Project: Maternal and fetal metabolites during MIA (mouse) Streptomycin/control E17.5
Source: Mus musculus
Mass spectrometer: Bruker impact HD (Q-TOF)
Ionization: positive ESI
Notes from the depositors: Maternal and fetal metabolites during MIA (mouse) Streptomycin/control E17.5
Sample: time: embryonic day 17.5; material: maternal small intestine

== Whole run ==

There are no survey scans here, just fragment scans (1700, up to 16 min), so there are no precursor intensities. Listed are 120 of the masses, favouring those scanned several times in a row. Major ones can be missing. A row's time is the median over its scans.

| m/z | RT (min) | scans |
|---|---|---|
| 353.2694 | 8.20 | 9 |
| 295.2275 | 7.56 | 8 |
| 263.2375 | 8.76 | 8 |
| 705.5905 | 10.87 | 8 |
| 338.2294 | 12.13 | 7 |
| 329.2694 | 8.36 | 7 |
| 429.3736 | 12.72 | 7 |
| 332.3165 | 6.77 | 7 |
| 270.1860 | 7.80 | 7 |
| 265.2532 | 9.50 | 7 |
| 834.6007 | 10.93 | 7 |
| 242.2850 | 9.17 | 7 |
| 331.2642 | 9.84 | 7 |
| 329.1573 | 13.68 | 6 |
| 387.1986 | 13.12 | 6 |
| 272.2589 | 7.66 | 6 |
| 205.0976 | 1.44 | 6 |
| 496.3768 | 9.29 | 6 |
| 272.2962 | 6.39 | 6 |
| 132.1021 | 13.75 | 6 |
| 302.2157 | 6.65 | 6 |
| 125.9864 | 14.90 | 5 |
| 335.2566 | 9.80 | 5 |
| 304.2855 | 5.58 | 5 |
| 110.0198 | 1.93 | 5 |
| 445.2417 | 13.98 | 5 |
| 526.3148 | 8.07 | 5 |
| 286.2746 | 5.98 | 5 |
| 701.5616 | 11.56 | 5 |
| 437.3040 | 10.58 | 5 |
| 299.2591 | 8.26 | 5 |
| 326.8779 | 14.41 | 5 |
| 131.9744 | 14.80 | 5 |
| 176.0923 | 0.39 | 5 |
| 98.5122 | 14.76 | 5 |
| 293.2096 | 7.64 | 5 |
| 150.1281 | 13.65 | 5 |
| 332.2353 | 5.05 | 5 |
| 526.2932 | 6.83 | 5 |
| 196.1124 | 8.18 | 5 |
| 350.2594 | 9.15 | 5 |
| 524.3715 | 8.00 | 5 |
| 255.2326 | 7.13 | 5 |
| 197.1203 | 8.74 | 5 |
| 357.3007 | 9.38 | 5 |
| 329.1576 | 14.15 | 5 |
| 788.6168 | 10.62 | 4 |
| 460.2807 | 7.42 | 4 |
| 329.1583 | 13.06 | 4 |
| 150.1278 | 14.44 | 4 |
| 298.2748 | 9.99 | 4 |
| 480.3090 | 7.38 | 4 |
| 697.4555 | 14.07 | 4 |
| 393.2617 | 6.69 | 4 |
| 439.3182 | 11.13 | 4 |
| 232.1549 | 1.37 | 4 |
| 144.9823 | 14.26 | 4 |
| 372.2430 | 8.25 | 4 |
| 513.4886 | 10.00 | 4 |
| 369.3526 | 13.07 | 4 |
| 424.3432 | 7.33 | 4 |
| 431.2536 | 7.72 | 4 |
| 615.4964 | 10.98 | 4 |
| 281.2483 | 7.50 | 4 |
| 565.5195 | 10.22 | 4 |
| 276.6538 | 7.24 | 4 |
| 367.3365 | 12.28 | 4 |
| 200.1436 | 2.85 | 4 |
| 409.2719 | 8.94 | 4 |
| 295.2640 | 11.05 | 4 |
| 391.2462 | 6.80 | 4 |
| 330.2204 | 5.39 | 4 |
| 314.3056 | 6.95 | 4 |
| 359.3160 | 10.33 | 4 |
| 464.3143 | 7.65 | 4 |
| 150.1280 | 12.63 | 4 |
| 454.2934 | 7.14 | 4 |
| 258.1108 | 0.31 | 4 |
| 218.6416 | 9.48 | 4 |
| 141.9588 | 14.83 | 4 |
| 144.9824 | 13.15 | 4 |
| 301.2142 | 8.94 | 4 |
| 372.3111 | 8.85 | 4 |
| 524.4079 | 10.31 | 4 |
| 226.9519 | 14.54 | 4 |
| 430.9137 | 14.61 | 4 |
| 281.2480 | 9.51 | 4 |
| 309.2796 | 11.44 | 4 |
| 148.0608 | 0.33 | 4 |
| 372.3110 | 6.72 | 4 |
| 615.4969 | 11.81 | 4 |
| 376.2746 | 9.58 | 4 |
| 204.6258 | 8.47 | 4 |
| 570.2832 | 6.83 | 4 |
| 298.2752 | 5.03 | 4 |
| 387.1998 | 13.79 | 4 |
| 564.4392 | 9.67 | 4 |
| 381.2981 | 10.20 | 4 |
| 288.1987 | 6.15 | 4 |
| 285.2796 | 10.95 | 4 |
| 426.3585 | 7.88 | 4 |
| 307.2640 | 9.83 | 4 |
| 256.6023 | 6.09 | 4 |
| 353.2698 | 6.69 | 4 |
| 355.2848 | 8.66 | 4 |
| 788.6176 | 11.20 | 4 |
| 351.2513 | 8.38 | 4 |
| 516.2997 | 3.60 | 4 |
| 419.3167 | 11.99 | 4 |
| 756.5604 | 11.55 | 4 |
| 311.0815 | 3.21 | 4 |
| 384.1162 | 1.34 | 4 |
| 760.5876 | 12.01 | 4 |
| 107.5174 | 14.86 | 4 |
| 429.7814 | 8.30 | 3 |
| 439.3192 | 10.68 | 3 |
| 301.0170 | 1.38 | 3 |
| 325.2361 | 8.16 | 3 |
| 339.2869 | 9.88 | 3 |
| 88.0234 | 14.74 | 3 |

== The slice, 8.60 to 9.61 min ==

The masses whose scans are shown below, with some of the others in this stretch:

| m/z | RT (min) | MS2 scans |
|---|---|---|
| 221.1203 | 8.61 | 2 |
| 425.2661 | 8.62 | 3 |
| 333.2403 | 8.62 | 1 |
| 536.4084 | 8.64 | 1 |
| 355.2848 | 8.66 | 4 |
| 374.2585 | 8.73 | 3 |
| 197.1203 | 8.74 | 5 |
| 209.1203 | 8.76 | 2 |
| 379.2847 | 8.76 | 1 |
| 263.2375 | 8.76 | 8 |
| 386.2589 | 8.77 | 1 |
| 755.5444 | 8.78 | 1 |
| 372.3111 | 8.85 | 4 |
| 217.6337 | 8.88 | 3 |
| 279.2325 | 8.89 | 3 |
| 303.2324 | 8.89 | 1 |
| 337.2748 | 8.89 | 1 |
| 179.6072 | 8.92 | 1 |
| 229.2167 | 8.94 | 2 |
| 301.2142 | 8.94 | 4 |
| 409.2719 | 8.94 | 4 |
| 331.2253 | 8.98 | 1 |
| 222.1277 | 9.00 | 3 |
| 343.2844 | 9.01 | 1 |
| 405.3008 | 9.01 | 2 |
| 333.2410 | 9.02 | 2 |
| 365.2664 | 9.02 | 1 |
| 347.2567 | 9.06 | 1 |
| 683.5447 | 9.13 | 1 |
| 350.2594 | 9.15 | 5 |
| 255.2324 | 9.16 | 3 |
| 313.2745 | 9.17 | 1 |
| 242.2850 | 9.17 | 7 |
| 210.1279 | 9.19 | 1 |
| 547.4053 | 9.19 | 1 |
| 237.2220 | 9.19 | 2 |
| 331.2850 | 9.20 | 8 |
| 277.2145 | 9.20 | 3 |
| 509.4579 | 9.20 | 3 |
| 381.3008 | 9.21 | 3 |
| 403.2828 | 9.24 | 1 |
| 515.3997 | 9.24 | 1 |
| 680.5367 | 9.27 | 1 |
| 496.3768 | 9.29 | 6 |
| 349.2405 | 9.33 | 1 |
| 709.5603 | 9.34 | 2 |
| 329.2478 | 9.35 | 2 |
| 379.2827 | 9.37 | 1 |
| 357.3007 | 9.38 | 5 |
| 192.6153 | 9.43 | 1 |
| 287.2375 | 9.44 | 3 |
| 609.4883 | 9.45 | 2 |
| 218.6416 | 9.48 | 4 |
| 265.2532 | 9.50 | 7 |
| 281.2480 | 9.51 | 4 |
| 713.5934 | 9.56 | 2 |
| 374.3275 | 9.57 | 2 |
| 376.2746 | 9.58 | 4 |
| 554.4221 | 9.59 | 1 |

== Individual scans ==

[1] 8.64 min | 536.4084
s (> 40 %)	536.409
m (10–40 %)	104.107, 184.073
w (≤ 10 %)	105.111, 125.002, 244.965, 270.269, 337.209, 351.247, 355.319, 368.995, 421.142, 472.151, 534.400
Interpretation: A weak lead: LPC O-20:1, C28H58NO6P, [M+H]+. Estimated probability 0.58.
Peak formulas, by exact mass:
- m/z 104.107 C5H14NO+
- m/z 184.073 C5H15NO4P+
- m/z 536.409 C28H59NO6P+ precursor

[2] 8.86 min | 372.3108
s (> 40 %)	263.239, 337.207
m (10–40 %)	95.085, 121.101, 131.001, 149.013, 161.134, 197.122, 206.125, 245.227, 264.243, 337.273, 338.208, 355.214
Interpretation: Tentative composition C21H42NO4+. Another ion of the same compound would help confirm this. Some main peaks are unassigned, so the spectrum may be mixed.

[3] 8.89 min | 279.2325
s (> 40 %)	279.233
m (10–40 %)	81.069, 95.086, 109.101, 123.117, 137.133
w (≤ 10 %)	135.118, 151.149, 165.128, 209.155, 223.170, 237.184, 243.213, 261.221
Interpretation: Ion formula C18H31O2+; adduct and structure open. Estimated probability 1.00. Likely class: Fatty Acyls.
Peak formulas, by exact mass:
- m/z 81.069 C6H9+
- m/z 95.086 C7H11+
- m/z 109.101 C8H13+
- m/z 123.117 C9H15+
- m/z 135.118 C10H15+
- m/z 137.133 C10H17+
- m/z 151.149 C11H19+
- m/z 165.128 C11H17O+
- m/z 209.155 C13H21O2+ loss of C5H10
- m/z 223.170 C14H23O2+ loss of C4H8
- m/z 237.184 C15H25O2+ loss of C3H6
- m/z 261.221 C18H29O+ loss of H2O
- m/z 279.233 C18H31O2+ precursor

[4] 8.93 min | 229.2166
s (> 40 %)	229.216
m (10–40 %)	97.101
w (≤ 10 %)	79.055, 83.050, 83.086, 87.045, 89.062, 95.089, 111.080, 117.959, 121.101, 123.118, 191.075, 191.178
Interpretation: Ion formula C14H29O2+; adduct and structure open. Estimated probability 0.98.
Peak formulas, by exact mass:
- m/z 79.055 C6H7+
- m/z 83.050 C5H7O+
- m/z 83.086 C6H11+
- m/z 87.045 C4H7O2+
- m/z 97.101 C7H13+
- m/z 111.080 C7H11O+
- m/z 121.101 C9H13+
- m/z 229.216 C14H29O2+ precursor

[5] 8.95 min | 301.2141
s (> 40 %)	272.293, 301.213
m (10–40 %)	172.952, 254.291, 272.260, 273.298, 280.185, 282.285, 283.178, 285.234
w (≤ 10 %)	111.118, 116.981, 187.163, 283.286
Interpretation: Ion formula C18H30NaO2+; adduct and structure open. Another ion of the same compound would help confirm this.

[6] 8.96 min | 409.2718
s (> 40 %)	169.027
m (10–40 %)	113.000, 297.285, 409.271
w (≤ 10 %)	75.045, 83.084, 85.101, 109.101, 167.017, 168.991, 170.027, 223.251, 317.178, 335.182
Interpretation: Candidate ion formulas, none certain: C20H42O6P+, score 0.32.

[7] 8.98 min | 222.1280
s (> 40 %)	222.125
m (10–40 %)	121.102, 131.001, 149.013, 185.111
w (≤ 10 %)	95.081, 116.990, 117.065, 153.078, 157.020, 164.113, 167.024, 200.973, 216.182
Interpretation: Unknown.

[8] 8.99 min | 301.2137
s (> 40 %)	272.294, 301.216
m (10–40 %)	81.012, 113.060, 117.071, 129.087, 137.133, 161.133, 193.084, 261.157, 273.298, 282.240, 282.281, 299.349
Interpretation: Ion formula C18H30NaO2+; adduct and structure open. Another ion of the same compound would help confirm this.

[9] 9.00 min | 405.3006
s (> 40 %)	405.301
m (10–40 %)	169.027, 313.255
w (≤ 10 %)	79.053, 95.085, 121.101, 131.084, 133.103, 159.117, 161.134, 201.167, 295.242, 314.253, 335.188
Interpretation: Ion C25H41O4+, likely [M+H]+ of C25H40O4; structure open.

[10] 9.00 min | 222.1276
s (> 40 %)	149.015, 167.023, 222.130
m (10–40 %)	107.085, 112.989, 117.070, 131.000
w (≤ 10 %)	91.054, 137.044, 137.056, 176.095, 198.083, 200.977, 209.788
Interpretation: Low-mass fragments fit 117.070 C9H9+.

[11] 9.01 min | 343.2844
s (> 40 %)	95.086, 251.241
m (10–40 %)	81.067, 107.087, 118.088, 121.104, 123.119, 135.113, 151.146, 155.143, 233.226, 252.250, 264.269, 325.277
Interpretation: Ion formula C20H39O4+; adduct and structure open. Some main peaks are unassigned, so the spectrum may be mixed.

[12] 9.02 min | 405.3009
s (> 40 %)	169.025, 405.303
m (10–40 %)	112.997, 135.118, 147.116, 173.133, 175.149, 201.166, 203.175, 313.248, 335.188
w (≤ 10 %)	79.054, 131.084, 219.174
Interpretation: Tentative composition C25H41O4+. Some main peaks are unassigned, so the spectrum may be mixed.

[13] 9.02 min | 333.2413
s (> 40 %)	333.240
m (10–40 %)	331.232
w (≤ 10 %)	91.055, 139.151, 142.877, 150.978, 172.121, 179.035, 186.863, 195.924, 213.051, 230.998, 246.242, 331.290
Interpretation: Low-mass fragments fit 91.055 C7H7+.

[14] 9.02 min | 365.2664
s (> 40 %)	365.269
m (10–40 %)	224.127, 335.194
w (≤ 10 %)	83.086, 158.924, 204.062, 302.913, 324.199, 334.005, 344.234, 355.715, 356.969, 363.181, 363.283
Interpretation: Ion formula C20H38NaO4+; adduct and structure open. Another ion of the same compound would help confirm this.

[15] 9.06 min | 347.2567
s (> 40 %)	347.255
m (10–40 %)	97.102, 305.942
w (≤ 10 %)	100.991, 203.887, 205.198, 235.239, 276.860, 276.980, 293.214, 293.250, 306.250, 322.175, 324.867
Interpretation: Tentative composition C20H36NaO3+. Another ion of the same compound would help confirm this.

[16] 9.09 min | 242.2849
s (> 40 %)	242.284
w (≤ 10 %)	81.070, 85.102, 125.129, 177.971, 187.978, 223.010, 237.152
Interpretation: Tentative composition C16H36N+.

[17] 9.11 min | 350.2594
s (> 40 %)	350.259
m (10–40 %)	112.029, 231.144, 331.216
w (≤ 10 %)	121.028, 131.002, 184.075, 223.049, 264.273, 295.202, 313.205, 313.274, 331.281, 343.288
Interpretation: Unassigned.

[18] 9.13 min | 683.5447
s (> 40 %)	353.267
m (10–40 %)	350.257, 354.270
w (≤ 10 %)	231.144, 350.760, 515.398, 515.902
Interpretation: Ion formula C38H76NaO8+; adduct and structure open. Estimated probability 0.99.
Peak formulas, by exact mass:
- m/z 353.267 C19H38NaO4+

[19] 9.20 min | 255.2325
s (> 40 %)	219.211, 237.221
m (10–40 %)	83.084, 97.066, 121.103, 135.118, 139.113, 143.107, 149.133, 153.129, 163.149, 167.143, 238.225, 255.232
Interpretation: Ion formula C16H31O2+; adduct and structure open. Estimated probability 1.00.
Peak formulas, by exact mass:
- m/z 97.066 C6H9O+
- m/z 135.118 C10H15+
- m/z 143.107 C8H15O2+
- m/z 167.143 C11H19O+ loss of C5H12O
- m/z 219.211 C16H27+ loss of 2 H2O
- m/z 237.221 C16H29O+ loss of H2O
- m/z 255.232 C16H31O2+ precursor

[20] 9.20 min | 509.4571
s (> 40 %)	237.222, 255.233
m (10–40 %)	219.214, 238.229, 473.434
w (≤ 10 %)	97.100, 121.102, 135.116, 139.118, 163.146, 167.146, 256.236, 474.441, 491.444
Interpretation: Ion formula C32H61O4+; adduct and structure open. Estimated probability 1.00.
Peak formulas, by exact mass:
- m/z 97.100 C7H13+
- m/z 121.102 C9H13+
- m/z 237.222 C16H29O+

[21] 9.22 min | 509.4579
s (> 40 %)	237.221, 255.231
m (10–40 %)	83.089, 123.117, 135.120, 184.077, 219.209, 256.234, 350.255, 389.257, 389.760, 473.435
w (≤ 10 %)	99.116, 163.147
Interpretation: Ion formula C32H61O4+; adduct and structure open. Estimated probability 0.94.
Peak formulas, by exact mass:
- m/z 99.116 C7H15+
- m/z 123.117 C9H15+
- m/z 237.221 C16H29O+
- m/z 255.231 C16H31O2+
- m/z 473.435 C32H57O2+ loss of 2 H2O

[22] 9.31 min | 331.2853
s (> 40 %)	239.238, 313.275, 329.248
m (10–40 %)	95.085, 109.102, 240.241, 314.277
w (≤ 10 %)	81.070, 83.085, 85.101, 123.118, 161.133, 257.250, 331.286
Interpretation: A weak lead: MG 16:0, C19H38O4, [M+H]+. Estimated probability 0.66.
Peak formulas, by exact mass:
- m/z 81.070 C6H9+
- m/z 83.085 C6H11+
- m/z 85.101 C6H13+
- m/z 95.085 C7H11+
- m/z 109.102 C8H13+
- m/z 123.118 C9H15+
- m/z 161.133 C12H17+
- m/z 239.238 C16H31O+ loss of C3H8O3
- m/z 313.275 C19H37O3+ loss of H2O
- m/z 331.286 C19H39O4+ precursor

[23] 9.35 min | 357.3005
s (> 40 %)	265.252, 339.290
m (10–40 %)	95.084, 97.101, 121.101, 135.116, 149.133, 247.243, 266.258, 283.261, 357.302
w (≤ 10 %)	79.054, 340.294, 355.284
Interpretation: MG 18:1, C21H40O4, [M+H]+ (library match). (monoacylglycerol).
Peak formulas, by exact mass:
- m/z 79.054 C6H7+
- m/z 97.101 C7H13+
- m/z 121.101 C9H13+
- m/z 135.116 C10H15+
- m/z 149.133 C11H17+
- m/z 247.243 C18H31+
- m/z 265.252 C18H33O+ loss of C3H8O3
- m/z 339.290 C21H39O3+ loss of H2O
- m/z 357.302 C21H41O4+ precursor

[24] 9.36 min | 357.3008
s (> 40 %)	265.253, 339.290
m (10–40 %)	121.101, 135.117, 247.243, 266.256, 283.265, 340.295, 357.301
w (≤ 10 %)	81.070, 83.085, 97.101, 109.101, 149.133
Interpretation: MG 18:1, C21H40O4, [M+H]+ (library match). Class: monoacylglycerol.
Peak formulas, by exact mass:
- m/z 81.070 C6H9+
- m/z 83.085 C6H11+
- m/z 97.101 C7H13+
- m/z 109.101 C8H13+
- m/z 121.101 C9H13+
- m/z 135.117 C10H15+
- m/z 149.133 C11H17+
- m/z 247.243 C18H31+
- m/z 265.253 C18H33O+ loss of C3H8O3
- m/z 339.290 C21H39O3+ loss of H2O
- m/z 357.301 C21H41O4+ precursor

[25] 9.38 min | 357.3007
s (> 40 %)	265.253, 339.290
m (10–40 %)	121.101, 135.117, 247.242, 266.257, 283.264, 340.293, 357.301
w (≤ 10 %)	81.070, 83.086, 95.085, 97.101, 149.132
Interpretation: C21H40O4, seen as [M+H]+: MG 18:1.
Peak formulas, by exact mass:
- m/z 81.070 C6H9+
- m/z 83.086 C6H11+
- m/z 95.085 C7H11+
- m/z 97.101 C7H13+
- m/z 121.101 C9H13+
- m/z 135.117 C10H15+
- m/z 149.132 C11H17+
- m/z 247.242 C18H31+
- m/z 265.253 C18H33O+ loss of C3H8O3
- m/z 283.264 C18H35O2+ loss of C3H6O2
- m/z 339.290 C21H39O3+ loss of H2O
- m/z 357.301 C21H41O4+ precursor

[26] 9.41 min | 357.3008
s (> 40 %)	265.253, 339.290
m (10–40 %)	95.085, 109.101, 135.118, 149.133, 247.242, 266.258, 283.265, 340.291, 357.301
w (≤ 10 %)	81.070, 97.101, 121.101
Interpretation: [M+H]+ of MG 18:1, C21H40O4; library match, given at the level the spectrum supports.
Peak formulas, by exact mass:
- m/z 81.070 C6H9+
- m/z 95.085 C7H11+
- m/z 97.101 C7H13+
- m/z 109.101 C8H13+
- m/z 121.101 C9H13+
- m/z 135.118 C10H15+
- m/z 149.133 C11H17+
- m/z 247.242 C18H31+
- m/z 265.253 C18H33O+ loss of C3H8O3
- m/z 339.290 C21H39O3+ loss of H2O
- m/z 357.301 C21H41O4+ precursor

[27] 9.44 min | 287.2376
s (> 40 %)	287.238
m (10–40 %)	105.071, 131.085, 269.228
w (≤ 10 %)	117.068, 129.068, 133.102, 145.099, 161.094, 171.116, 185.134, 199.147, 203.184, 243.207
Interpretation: Ion formula C20H31O+; adduct and structure open.

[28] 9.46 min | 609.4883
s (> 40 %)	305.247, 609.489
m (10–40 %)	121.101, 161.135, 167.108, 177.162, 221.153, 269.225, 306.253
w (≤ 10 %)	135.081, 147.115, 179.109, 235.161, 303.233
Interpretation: Ion formula C40H65O4+; adduct and structure open. Estimated probability 1.00.
Peak formulas, by exact mass:
- m/z 121.101 C9H13+
- m/z 135.081 C9H11O+
- m/z 303.233 C20H31O2+
- m/z 305.247 C20H33O2+
- m/z 609.489 C40H65O4+ precursor

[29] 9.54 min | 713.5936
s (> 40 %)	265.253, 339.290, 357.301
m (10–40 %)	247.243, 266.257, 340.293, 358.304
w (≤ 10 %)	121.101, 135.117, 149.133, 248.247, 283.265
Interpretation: Ion formula C42H81O8+; adduct and structure open. Estimated probability 0.99. Likely class: Glycerolipids.
Peak formulas, by exact mass:
- m/z 121.101 C9H13+
- m/z 135.117 C10H15+
- m/z 149.133 C11H17+
- m/z 247.243 C18H31+
- m/z 265.253 C18H33O+
- m/z 283.265 C18H35O2+
- m/z 339.290 C21H39O3+
- m/z 357.301 C21H41O4+

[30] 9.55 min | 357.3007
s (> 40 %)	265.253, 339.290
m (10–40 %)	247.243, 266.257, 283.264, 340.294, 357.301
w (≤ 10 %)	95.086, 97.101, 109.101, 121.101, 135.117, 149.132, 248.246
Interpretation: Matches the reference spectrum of MG 18:1: C21H40O4, ion [M+H]+. Belongs to monoacylglycerol.
Peak formulas, by exact mass:
- m/z 95.086 C7H11+
- m/z 97.101 C7H13+
- m/z 109.101 C8H13+
- m/z 121.101 C9H13+
- m/z 135.117 C10H15+
- m/z 149.132 C11H17+
- m/z 247.243 C18H31+
- m/z 265.253 C18H33O+ loss of C3H8O3
- m/z 283.264 C18H35O2+ loss of C3H6O2
- m/z 339.290 C21H39O3+ loss of H2O
- m/z 357.301 C21H41O4+ precursor

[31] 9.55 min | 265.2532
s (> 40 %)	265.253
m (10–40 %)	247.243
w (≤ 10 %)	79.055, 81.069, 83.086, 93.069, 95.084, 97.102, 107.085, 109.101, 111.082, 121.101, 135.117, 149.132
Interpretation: Ion formula C18H33O+; adduct and structure open. Estimated probability 1.00. Likely class: Fatty Acyls.
Peak formulas, by exact mass:
- m/z 79.055 C6H7+
- m/z 81.069 C6H9+
- m/z 83.086 C6H11+
- m/z 93.069 C7H9+
- m/z 97.102 C7H13+
- m/z 107.085 C8H11+
- m/z 109.101 C8H13+
- m/z 121.101 C9H13+
- m/z 135.117 C10H15+
- m/z 149.132 C11H17+
- m/z 247.243 C18H31+ loss of H2O
- m/z 265.253 C18H33O+ precursor

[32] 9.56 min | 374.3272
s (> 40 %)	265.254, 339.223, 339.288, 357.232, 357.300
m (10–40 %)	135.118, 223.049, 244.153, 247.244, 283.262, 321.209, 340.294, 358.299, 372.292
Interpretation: Ion formula C21H44NO4+; adduct and structure open. A better scan would help confirm this.

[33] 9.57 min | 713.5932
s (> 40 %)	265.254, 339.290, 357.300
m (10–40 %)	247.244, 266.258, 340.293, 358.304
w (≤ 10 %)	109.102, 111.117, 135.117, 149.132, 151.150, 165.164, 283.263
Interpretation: Tentative composition C42H81O8+. Another ion of the same compound would help confirm this.

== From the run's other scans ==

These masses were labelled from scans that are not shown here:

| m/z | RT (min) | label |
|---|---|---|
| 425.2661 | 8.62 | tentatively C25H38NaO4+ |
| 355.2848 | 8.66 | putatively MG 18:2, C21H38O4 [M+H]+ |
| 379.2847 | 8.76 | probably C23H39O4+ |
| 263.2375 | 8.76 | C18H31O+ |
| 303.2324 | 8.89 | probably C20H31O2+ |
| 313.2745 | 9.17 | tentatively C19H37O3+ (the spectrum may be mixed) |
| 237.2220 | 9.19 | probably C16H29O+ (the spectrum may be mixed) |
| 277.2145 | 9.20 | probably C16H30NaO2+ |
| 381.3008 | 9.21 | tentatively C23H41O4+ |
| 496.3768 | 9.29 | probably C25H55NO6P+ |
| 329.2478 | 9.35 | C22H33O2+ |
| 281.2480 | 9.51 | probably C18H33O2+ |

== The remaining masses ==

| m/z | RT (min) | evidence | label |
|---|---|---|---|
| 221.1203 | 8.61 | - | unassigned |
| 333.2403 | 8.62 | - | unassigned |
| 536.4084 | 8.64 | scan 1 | tentatively LPC O-20:1, C28H58NO6P [M+H]+ |
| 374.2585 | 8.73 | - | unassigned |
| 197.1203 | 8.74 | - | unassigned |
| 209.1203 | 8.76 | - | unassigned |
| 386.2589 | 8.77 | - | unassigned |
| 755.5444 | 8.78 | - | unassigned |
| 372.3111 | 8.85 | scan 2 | tentatively C21H42NO4+ (the spectrum may be mixed) |
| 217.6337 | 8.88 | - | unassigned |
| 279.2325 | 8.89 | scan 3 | C18H31O2+ |
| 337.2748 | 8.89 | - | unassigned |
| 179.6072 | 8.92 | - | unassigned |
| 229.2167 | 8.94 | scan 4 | C14H29O2+ |
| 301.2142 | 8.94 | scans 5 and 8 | probably C18H30NaO2+ |
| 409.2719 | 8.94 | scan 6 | unassigned |
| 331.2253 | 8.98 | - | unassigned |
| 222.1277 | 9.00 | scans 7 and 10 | unassigned |
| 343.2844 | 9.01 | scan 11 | probably C20H39O4+ (the spectrum may be mixed) |
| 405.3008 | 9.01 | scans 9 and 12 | probably C25H40O4 [M+H]+ |
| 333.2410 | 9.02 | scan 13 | unassigned |
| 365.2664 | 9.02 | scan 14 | probably C20H38NaO4+ |
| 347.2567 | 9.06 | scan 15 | tentatively C20H36NaO3+ |
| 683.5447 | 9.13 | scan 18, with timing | probably [2M+Na]+ of the molecule that gives 331.2850 (tentatively MG 16:0) |
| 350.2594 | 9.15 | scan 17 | unassigned |
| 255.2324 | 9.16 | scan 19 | C16H31O2+ |
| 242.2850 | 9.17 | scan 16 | tentatively C16H36N+ |
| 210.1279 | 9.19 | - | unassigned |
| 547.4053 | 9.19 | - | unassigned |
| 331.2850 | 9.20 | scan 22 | tentatively MG 16:0, C19H38O4 [M+H]+ |
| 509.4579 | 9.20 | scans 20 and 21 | C32H61O4+ |
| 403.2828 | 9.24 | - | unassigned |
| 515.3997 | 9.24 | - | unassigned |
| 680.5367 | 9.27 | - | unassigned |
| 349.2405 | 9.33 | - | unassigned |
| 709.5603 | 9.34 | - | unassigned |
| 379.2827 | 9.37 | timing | probably [M+Na]+ of the molecule that gives 357.3007 (putatively MG 18:1) |
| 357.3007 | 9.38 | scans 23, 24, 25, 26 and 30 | putatively MG 18:1, C21H40O4 [M+H]+ |
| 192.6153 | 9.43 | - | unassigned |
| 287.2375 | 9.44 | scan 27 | probably C20H31O+ |
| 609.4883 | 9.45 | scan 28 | C40H65O4+ |
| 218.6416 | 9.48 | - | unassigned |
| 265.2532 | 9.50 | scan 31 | C18H33O+ |
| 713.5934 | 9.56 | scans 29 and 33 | C42H81O8+ |
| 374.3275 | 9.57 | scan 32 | probably C21H44NO4+ |
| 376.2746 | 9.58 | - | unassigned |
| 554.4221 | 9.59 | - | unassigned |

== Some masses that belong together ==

- At 9.20 min, 2 masses probably come from one molecule, tentatively MG 16:0 (C19H38O4): 331.2850 [M+H]+ and 683.5447 [2M+Na]+.
- At 9.38 min, 2 masses probably come from one molecule, putatively MG 18:1 (C21H40O4): 357.3007 [M+H]+ and 379.2827 [M+Na]+.